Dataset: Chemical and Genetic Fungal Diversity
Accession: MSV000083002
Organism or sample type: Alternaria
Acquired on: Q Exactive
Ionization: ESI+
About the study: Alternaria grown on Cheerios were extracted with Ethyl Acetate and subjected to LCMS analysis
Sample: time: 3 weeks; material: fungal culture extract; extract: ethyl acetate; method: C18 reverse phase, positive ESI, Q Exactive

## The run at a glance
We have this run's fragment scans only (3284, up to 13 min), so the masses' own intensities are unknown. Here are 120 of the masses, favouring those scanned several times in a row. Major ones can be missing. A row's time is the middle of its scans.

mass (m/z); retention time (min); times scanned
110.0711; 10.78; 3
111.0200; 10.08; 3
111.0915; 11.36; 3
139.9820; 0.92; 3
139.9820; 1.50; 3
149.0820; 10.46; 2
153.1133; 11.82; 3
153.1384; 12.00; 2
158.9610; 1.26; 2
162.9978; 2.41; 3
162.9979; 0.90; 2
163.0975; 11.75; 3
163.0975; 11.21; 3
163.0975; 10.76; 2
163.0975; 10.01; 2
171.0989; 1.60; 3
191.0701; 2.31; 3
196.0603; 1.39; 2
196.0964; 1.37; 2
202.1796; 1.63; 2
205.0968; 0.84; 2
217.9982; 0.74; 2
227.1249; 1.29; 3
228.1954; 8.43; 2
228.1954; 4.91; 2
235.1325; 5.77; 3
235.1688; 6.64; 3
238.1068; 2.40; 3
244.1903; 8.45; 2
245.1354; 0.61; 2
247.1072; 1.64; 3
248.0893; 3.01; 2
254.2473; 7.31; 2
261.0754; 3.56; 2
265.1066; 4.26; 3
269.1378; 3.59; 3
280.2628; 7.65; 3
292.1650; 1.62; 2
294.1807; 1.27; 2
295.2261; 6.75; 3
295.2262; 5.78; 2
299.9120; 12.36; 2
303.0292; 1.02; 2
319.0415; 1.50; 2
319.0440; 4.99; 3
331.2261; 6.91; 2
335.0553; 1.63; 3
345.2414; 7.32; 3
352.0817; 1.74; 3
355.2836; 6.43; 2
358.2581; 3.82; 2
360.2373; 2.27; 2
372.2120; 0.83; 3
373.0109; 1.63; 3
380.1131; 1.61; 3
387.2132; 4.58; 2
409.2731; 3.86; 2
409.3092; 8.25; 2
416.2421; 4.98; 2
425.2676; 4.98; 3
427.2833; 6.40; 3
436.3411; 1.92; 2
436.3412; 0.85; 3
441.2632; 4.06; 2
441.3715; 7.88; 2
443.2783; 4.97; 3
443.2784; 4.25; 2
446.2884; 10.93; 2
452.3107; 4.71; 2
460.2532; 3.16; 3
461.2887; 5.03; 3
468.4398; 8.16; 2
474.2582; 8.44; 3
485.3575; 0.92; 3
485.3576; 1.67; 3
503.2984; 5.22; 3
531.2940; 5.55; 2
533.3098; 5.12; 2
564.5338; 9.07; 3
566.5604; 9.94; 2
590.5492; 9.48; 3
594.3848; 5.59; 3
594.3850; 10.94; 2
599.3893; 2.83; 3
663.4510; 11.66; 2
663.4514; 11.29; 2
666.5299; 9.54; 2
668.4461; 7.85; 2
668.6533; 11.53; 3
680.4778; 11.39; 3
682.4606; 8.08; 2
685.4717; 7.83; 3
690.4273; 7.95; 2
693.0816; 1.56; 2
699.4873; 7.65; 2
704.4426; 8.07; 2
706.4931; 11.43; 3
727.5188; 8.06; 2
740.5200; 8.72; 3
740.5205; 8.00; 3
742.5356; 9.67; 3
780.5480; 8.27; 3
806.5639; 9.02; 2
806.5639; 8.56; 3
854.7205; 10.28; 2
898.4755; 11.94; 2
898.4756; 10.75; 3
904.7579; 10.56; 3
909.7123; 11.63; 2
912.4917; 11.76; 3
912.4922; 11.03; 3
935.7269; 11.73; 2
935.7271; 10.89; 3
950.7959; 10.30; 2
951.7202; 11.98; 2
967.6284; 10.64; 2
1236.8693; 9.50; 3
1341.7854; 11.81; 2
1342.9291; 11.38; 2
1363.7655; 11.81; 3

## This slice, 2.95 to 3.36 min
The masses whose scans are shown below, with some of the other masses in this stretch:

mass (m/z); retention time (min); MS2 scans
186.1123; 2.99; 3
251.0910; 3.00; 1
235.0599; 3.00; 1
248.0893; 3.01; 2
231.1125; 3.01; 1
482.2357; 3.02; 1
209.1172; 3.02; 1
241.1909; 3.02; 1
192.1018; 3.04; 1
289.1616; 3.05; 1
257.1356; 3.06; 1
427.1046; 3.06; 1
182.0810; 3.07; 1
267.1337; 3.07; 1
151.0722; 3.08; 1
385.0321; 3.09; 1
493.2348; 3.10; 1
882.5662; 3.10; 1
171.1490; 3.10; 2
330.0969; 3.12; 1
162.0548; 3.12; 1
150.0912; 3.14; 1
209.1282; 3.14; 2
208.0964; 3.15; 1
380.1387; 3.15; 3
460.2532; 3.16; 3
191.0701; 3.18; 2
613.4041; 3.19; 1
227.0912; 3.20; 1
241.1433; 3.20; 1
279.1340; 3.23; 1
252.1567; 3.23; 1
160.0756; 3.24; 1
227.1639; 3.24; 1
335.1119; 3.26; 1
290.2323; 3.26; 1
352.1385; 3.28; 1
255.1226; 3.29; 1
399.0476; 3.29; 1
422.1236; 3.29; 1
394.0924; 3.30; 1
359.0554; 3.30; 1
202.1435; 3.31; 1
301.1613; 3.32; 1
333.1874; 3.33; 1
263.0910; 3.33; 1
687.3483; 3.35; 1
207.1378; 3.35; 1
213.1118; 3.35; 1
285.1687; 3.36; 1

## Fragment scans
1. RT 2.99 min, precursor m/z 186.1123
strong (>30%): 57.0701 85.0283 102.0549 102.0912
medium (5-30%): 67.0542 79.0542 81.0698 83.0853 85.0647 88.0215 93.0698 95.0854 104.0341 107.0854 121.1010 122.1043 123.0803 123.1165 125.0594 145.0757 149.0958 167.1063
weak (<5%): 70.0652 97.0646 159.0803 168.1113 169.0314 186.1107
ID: Likely formula C9H15NO3 ([M+H]+, ion C9H16NO3+). (p = 0.82).
Peaks: 57.0701 C4H9+; 67.0542 C5H7+; 70.0652 C4H8N+; 79.0542 C6H7+; 81.0698 C6H9+; 83.0853 C6H11+; 85.0283 C4H5O2+; 85.0647 C5H9O+; 93.0698 C7H9+; 95.0854 C7H11+; 97.0646 C6H9O+; 102.0549 C4H8NO2+; 102.0912 C5H12NO+; 104.0341 C3H6NO3+; 107.0854 C8H11+; 123.0803 C8H11O+; 125.0594 C7H9O2+; 186.1107 C9H16NO3+ precursor
Possible structures for C9H15NO3 [M+H]+ (probability): 0.07 CC(=O)CC(=O)NC(=O)CC(C)C (in silico); 0.06 2-methyl-N-(3-oxobutanoyl)butanamide, CCC(C)C(=O)NC(=O)CC(C)=O; 0.04 N-(3-oxobutanoyl)pentanamide, CCCCC(=O)NC(=O)CC(C)=O; 0.83 none of these

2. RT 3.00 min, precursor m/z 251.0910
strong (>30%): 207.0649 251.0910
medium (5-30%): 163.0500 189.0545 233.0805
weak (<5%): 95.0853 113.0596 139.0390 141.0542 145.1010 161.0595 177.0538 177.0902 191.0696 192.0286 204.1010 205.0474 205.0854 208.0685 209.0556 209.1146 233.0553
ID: Likely formula C13H14O5 ([M+H]+, ion C13H15O5+). (p = 0.84).
Peaks: 95.0853 C7H11+; 141.0542 C7H9O3+; 161.0595 C10H9O2+; 177.0902 C11H13O2+; 189.0545 C11H9O3+; 191.0696 C11H11O3+; 205.0854 C12H13O3+; 207.0649 C11H11O4+; 233.0805 C13H13O4+; 251.0910 C13H15O5+ precursor

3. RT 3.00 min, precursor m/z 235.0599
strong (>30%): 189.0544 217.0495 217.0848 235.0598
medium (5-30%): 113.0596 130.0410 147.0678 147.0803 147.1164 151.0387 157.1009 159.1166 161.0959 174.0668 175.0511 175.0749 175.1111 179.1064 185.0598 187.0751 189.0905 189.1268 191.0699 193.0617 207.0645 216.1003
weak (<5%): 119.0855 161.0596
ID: Likely formula C12H10O5 ([M+H]+, ion C12H11O5+). This scan alone may not settle the call. (p = 0.75).
Peaks: 119.0855 C9H11+; 147.0803 C10H11O+; 151.0387 C8H7O3+; 161.0596 C10H9O2+; 189.0544 C11H9O3+; 191.0699 C11H11O3+; 207.0645 C11H11O4+; 217.0495 C12H9O4+; 235.0598 C12H11O5+ precursor

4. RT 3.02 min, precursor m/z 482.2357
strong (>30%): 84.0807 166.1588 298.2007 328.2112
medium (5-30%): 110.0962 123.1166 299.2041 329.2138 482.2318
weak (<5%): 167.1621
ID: Likely formula C22H37NO9 ([M+Na]+, ion C22H37NNaO9+). This ion alone may not settle the call. (p = 0.79).
Peaks: 84.0807 C5H10N+; 110.0962 C7H12N+; 123.1166 C9H15+; 166.1588 C11H20N+; 298.2007 C16H28NO4+; 328.2112 C17H30NO5+; 482.2318 C22H37NNaO9+ precursor

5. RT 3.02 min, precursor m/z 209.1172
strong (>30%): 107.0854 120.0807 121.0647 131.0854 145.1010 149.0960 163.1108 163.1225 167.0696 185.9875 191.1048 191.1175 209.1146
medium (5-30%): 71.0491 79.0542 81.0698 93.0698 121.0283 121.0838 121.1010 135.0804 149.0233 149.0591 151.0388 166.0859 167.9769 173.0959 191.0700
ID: Losses from the precursor: C3H6 to 167.0696, CH2O2 to 163.1108, C2H4O2 to 149.0960, CH2O2 + H2O to 145.1010. By mass alone: 163.1225 C10H15N2+, 149.0960 C10H13O+, 145.1010 C11H13+, 135.0804 C9H11O+, 131.0854 C10H11+, 121.1010 C9H13+, 121.0647 C8H9O+, 107.0854 C8H11+, 93.0698 C7H9+, 81.0698 C6H9+, 79.0542 C6H7+, 71.0491 C4H7O+.

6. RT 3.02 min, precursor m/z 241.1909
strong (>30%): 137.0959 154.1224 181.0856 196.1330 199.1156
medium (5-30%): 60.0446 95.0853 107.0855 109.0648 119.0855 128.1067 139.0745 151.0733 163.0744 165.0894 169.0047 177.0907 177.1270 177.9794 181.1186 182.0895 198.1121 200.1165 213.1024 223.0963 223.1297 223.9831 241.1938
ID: Likely formula C13H21NO2 ([M+NH4]+, ion C13H25N2O2+). Some main peaks are unassigned, so the spectrum may be mixed.

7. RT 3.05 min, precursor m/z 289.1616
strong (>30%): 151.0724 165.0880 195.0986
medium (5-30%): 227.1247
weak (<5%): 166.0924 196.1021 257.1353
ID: [M+H]+ of C10H20N6O4; best candidate, uncertain: COCN(CO)c1nc(N)nc(N(COC)COC)n1. (p = 0.50).
Peaks: 195.0986 C7H11N6O+; 227.1247 C8H15N6O2+; 257.1353 C9H17N6O3+
Possible structures for C10H20N6O4 [M+H]+ (probability): 0.50 COCN(CO)c1nc(N)nc(N(COC)COC)n1; 0.13 COCNc1nc(NCOC)nc(N(CO)COC)n1; 0.37 none of these

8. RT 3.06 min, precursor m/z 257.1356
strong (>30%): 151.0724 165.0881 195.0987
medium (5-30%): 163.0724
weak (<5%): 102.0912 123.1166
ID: Ion formula probably C9H17N6O3+. (p = 0.64).
Peaks: 102.0912 C5H12NO+; 163.0724 C6H7N6+; 165.0881 C6H9N6+; 195.0987 C7H11N6O+
Possible structures for C9H16N6O3 [M+H]+ (probability): 0.11 COCNc1nc(NCC=O)nc(NCOC)n1; 0.05 N-[4,6-bis(methoxymethylamino)-1,3,5-triazin-2-yl]acetamide, COCNc1nc(NCOC)nc(NC(C)=O)n1; 0.84 none of these

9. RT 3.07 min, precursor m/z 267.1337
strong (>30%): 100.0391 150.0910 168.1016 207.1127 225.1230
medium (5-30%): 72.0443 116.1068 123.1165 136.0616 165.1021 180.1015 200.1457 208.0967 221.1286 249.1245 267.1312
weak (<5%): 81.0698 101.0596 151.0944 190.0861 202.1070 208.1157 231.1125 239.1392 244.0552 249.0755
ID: Likely formula C13H18N2O4 ([M+H]+, ion C13H19N2O4+). (p = 0.78).
Peaks: 72.0443 C3H6NO+; 81.0698 C6H9+; 100.0391 C4H6NO2+; 116.1068 C6H14NO+; 123.1165 C9H15+; 150.0910 C9H12NO+; 165.1021 C9H13N2O+; 168.1016 C9H14NO2+; 180.1015 C10H14NO2+; 190.0861 C11H12NO2+; 207.1127 C11H15N2O2+; 208.0967 C11H14NO3+; 221.1286 C12H17N2O2+; 225.1230 C11H17N2O3+; 267.1312 C13H19N2O4+ precursor

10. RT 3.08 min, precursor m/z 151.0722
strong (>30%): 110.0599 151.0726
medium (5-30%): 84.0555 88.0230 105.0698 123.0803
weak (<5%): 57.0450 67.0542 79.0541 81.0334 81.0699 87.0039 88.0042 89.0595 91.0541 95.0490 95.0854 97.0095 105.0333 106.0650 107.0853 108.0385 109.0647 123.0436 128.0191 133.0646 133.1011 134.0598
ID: By mass alone: 110.0599 C6H8NO+, 109.0647 C7H9O+, 106.0650 C7H8N+, 95.0854 C7H11+, 95.0490 C6H7O+, 84.0555 C3H6N3+, 81.0699 C6H9+, 57.0450 C2H5N2+.

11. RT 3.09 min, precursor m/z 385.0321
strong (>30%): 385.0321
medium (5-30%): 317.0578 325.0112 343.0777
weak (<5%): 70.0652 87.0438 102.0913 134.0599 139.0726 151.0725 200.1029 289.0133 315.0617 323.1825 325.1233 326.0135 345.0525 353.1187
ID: Ion formula probably C14H16Cl2N2NaO5+. This ion alone may not settle the call. (p = 0.73).
Peaks: 87.0438 C4H7O2+; 102.0913 C5H12NO+; 134.0599 C8H8NO+; 139.0726 C6H12NaO2+; 151.0725 C7H12NaO2+; 289.0133 C11H11Cl2N2O3+; 325.0112 C12H12Cl2N2NaO3+; 385.0321 C14H16Cl2N2NaO5+ precursor

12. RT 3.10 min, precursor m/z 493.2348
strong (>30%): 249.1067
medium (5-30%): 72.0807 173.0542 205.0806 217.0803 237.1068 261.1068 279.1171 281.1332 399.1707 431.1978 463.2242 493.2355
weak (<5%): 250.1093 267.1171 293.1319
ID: Losses from the precursor: CH2O to 463.2242. By mass alone: 72.0807 C4H10N+.

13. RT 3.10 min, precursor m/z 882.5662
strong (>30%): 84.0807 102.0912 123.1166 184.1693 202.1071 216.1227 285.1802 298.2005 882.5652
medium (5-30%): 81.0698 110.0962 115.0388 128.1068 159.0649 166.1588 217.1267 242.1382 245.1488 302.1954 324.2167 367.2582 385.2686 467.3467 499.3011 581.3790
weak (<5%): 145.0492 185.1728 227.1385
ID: By mass alone: 166.1588 C11H20N+, 159.0649 C7H11O4+, 128.1068 C7H14NO+, 123.1166 C9H15+, 115.0388 C5H7O3+, 110.0962 C7H12N+, 102.0912 C5H12NO+, 84.0807 C5H10N+, 81.0698 C6H9+.

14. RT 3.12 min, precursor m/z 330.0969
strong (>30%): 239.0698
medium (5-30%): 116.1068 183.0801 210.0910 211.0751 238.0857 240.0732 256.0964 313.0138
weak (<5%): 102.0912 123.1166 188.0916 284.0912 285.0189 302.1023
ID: Formula only (level 4): C17H15NO6, [M+H]+.
Peaks: 183.0801 C13H11O+; 210.0910 C14H12NO+; 211.0751 C14H11O2+; 238.0857 C15H12NO2+; 239.0698 C15H11O3+; 256.0964 C15H14NO3+; 284.0912 C16H14NO4+; 302.1023 C16H16NO5+

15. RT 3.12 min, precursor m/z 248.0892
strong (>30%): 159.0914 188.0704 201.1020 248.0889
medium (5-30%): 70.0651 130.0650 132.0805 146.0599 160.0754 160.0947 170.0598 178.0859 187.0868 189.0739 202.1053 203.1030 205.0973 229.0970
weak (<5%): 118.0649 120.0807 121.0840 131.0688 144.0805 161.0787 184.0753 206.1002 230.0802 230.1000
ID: Ion formula probably C11H15NNaO4+. This scan alone may not settle the call.

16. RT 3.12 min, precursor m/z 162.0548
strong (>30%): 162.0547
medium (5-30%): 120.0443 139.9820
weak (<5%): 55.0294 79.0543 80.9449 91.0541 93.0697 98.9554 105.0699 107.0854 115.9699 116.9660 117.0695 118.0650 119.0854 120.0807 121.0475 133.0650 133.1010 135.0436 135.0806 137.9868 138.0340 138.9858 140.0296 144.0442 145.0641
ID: Likely formula C9H7NO2 ([M+H]+, ion C9H8NO2+).

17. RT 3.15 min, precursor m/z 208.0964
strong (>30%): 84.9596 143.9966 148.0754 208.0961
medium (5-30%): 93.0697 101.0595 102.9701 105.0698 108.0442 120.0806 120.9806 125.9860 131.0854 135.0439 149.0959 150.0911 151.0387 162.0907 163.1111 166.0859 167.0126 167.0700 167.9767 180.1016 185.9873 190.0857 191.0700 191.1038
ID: The ion is C11H14NO3+. Some main peaks are unassigned, so the spectrum may be mixed.

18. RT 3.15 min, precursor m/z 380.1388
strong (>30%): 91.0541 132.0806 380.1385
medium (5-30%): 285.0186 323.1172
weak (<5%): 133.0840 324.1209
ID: Likely formula C24H17N3O2 ([M+H]+, ion C24H18N3O2+). (p = 0.96). Class: Pyrimidodiazepines.
Peaks: 91.0541 C7H7+; 132.0806 C9H10N+; 323.1172 C22H15N2O+; 380.1385 C24H18N3O2+ precursor
Possible structures for C24H17N3O2 [M+H]+ (probability): 0.34 Benzomalvin B, CN1C(=O)c2ccccc2-n2c(nc3ccccc3c2=O)C1=Cc1ccccc1; 0.66 none of these

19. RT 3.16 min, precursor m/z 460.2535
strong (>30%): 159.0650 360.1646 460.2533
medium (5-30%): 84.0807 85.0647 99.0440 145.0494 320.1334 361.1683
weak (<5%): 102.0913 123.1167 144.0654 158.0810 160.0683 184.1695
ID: Likely formula C22H37NO9 ([M+H]+, ion C22H38NO9+). (p = 0.80).
Peaks: 84.0807 C5H10N+; 85.0647 C5H9O+; 99.0440 C5H7O2+; 102.0913 C5H12NO+; 123.1167 C9H15+; 144.0654 C6H10NO3+; 145.0494 C6H9O4+; 159.0650 C7H11O4+; 320.1334 C13H22NO8+; 360.1646 C16H26NO8+; 460.2533 C22H38NO9+ precursor
Possible structures for C22H37NO9 [M+H]+ (probability): 0.18 COC(=O)CCC(=O)OCCOC(=O)CCC(=O)OCCN1C(C)(C)CC(O)CC1(C)C (in silico); 0.82 none of these

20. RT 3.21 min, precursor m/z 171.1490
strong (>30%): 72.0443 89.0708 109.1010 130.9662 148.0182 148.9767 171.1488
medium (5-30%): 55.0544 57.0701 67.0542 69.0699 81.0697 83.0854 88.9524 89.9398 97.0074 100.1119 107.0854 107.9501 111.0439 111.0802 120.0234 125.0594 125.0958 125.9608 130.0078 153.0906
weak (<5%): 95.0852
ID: The ion is C9H19N2O+. This scan alone may not settle the call.

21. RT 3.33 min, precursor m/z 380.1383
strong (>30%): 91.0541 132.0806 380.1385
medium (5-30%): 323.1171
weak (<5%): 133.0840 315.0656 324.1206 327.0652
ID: Level 2: Benzomalvin B | C24H17N3O2 | [M+H]+ | CN1C(=O)c2ccccc2-n2c(nc3ccccc3c2=O)C1=Cc1ccccc1.
Peaks: 91.0541 C7H7+ benzyl/tropylium; 132.0806 C9H10N+; 323.1171 C22H15N2O+; 380.1385 C24H18N3O2+ precursor

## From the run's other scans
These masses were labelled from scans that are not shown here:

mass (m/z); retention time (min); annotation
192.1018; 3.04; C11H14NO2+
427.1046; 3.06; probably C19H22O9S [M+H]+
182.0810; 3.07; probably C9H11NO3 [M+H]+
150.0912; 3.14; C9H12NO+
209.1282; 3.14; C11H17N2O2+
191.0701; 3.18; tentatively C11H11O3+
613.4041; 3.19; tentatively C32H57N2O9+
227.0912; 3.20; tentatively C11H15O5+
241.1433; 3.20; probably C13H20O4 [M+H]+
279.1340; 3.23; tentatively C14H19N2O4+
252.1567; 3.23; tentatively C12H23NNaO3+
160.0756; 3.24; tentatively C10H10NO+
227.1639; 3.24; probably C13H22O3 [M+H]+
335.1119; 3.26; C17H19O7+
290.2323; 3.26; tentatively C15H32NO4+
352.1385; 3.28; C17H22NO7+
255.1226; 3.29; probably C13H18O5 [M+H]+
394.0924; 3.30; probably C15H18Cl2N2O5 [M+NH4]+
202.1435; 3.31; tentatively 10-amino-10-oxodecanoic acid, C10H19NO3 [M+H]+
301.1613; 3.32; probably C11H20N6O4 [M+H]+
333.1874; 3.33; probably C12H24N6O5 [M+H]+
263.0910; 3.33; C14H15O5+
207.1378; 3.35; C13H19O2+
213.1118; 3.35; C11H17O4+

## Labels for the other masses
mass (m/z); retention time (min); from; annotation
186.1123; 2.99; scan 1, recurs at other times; probably C9H15NO3 [M+H]+ (perhaps background, or a peak's tail)
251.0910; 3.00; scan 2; probably C13H14O5 [M+H]+
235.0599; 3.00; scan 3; probably C12H10O5 [M+H]+
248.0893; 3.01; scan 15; tentatively C11H15NNaO4+
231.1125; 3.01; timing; probably [M+H-2H2O]+ of the molecule that gives 267.1337 (C13H18N2O4)
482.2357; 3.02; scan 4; probably C22H37NO9 [M+Na]+
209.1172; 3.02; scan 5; unknown
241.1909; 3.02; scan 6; probably C13H21NO2 [M+NH4]+ (the spectrum may be mixed)
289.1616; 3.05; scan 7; tentatively COCN(CO)c1nc(N)nc(N(COC)COC)n1, C10H20N6O4 [M+H]+, usually a lab contaminant
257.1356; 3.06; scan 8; tentatively C9H17N6O3+
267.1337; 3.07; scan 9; probably C13H18N2O4 [M+H]+
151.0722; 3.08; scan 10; unknown
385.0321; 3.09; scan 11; tentatively C14H16Cl2N2NaO5+
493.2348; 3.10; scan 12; unknown
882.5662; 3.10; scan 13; unknown
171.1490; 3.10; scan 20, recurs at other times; probably C9H19N2O+ (perhaps background, or a peak's tail)
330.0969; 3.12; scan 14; probably C17H15NO6 [M+H]+
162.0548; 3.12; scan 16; probably C9H7NO2 [M+H]+
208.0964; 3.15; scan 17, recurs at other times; probably C11H14NO3+ (the spectrum may be mixed) (perhaps background, or a peak's tail)
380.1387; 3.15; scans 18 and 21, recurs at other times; putatively Benzomalvin B, C24H17N3O2 [M+H]+ (perhaps background, or a peak's tail)
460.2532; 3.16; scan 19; probably C22H37NO9 [M+H]+
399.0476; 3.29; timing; probably [M+Na]+ of the molecule that gives 394.0924 (C15H18Cl2N2O5)
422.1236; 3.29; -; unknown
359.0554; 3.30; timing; probably [M+H-H2O]+ of the molecule that gives 394.0924 (C15H18Cl2N2O5)
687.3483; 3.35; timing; probably [2M+Na]+ of the molecule that gives 333.1874 (C12H24N6O5)
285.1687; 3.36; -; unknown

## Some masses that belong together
- At 3.07 min, 2 masses probably come from one molecule, C13H18N2O4: 267.1337 [M+H]+ and 231.1125 [M+H-2H2O]+.
- At 3.30 min, 3 masses probably come from one molecule, C15H18Cl2N2O5: 394.0924 [M+NH4]+, 399.0476 [M+Na]+ and 359.0554 [M+H-H2O]+.
- At 3.33 min, 2 masses probably come from one molecule, C12H24N6O5: 333.1874 [M+H]+ and 687.3483 [2M+Na]+.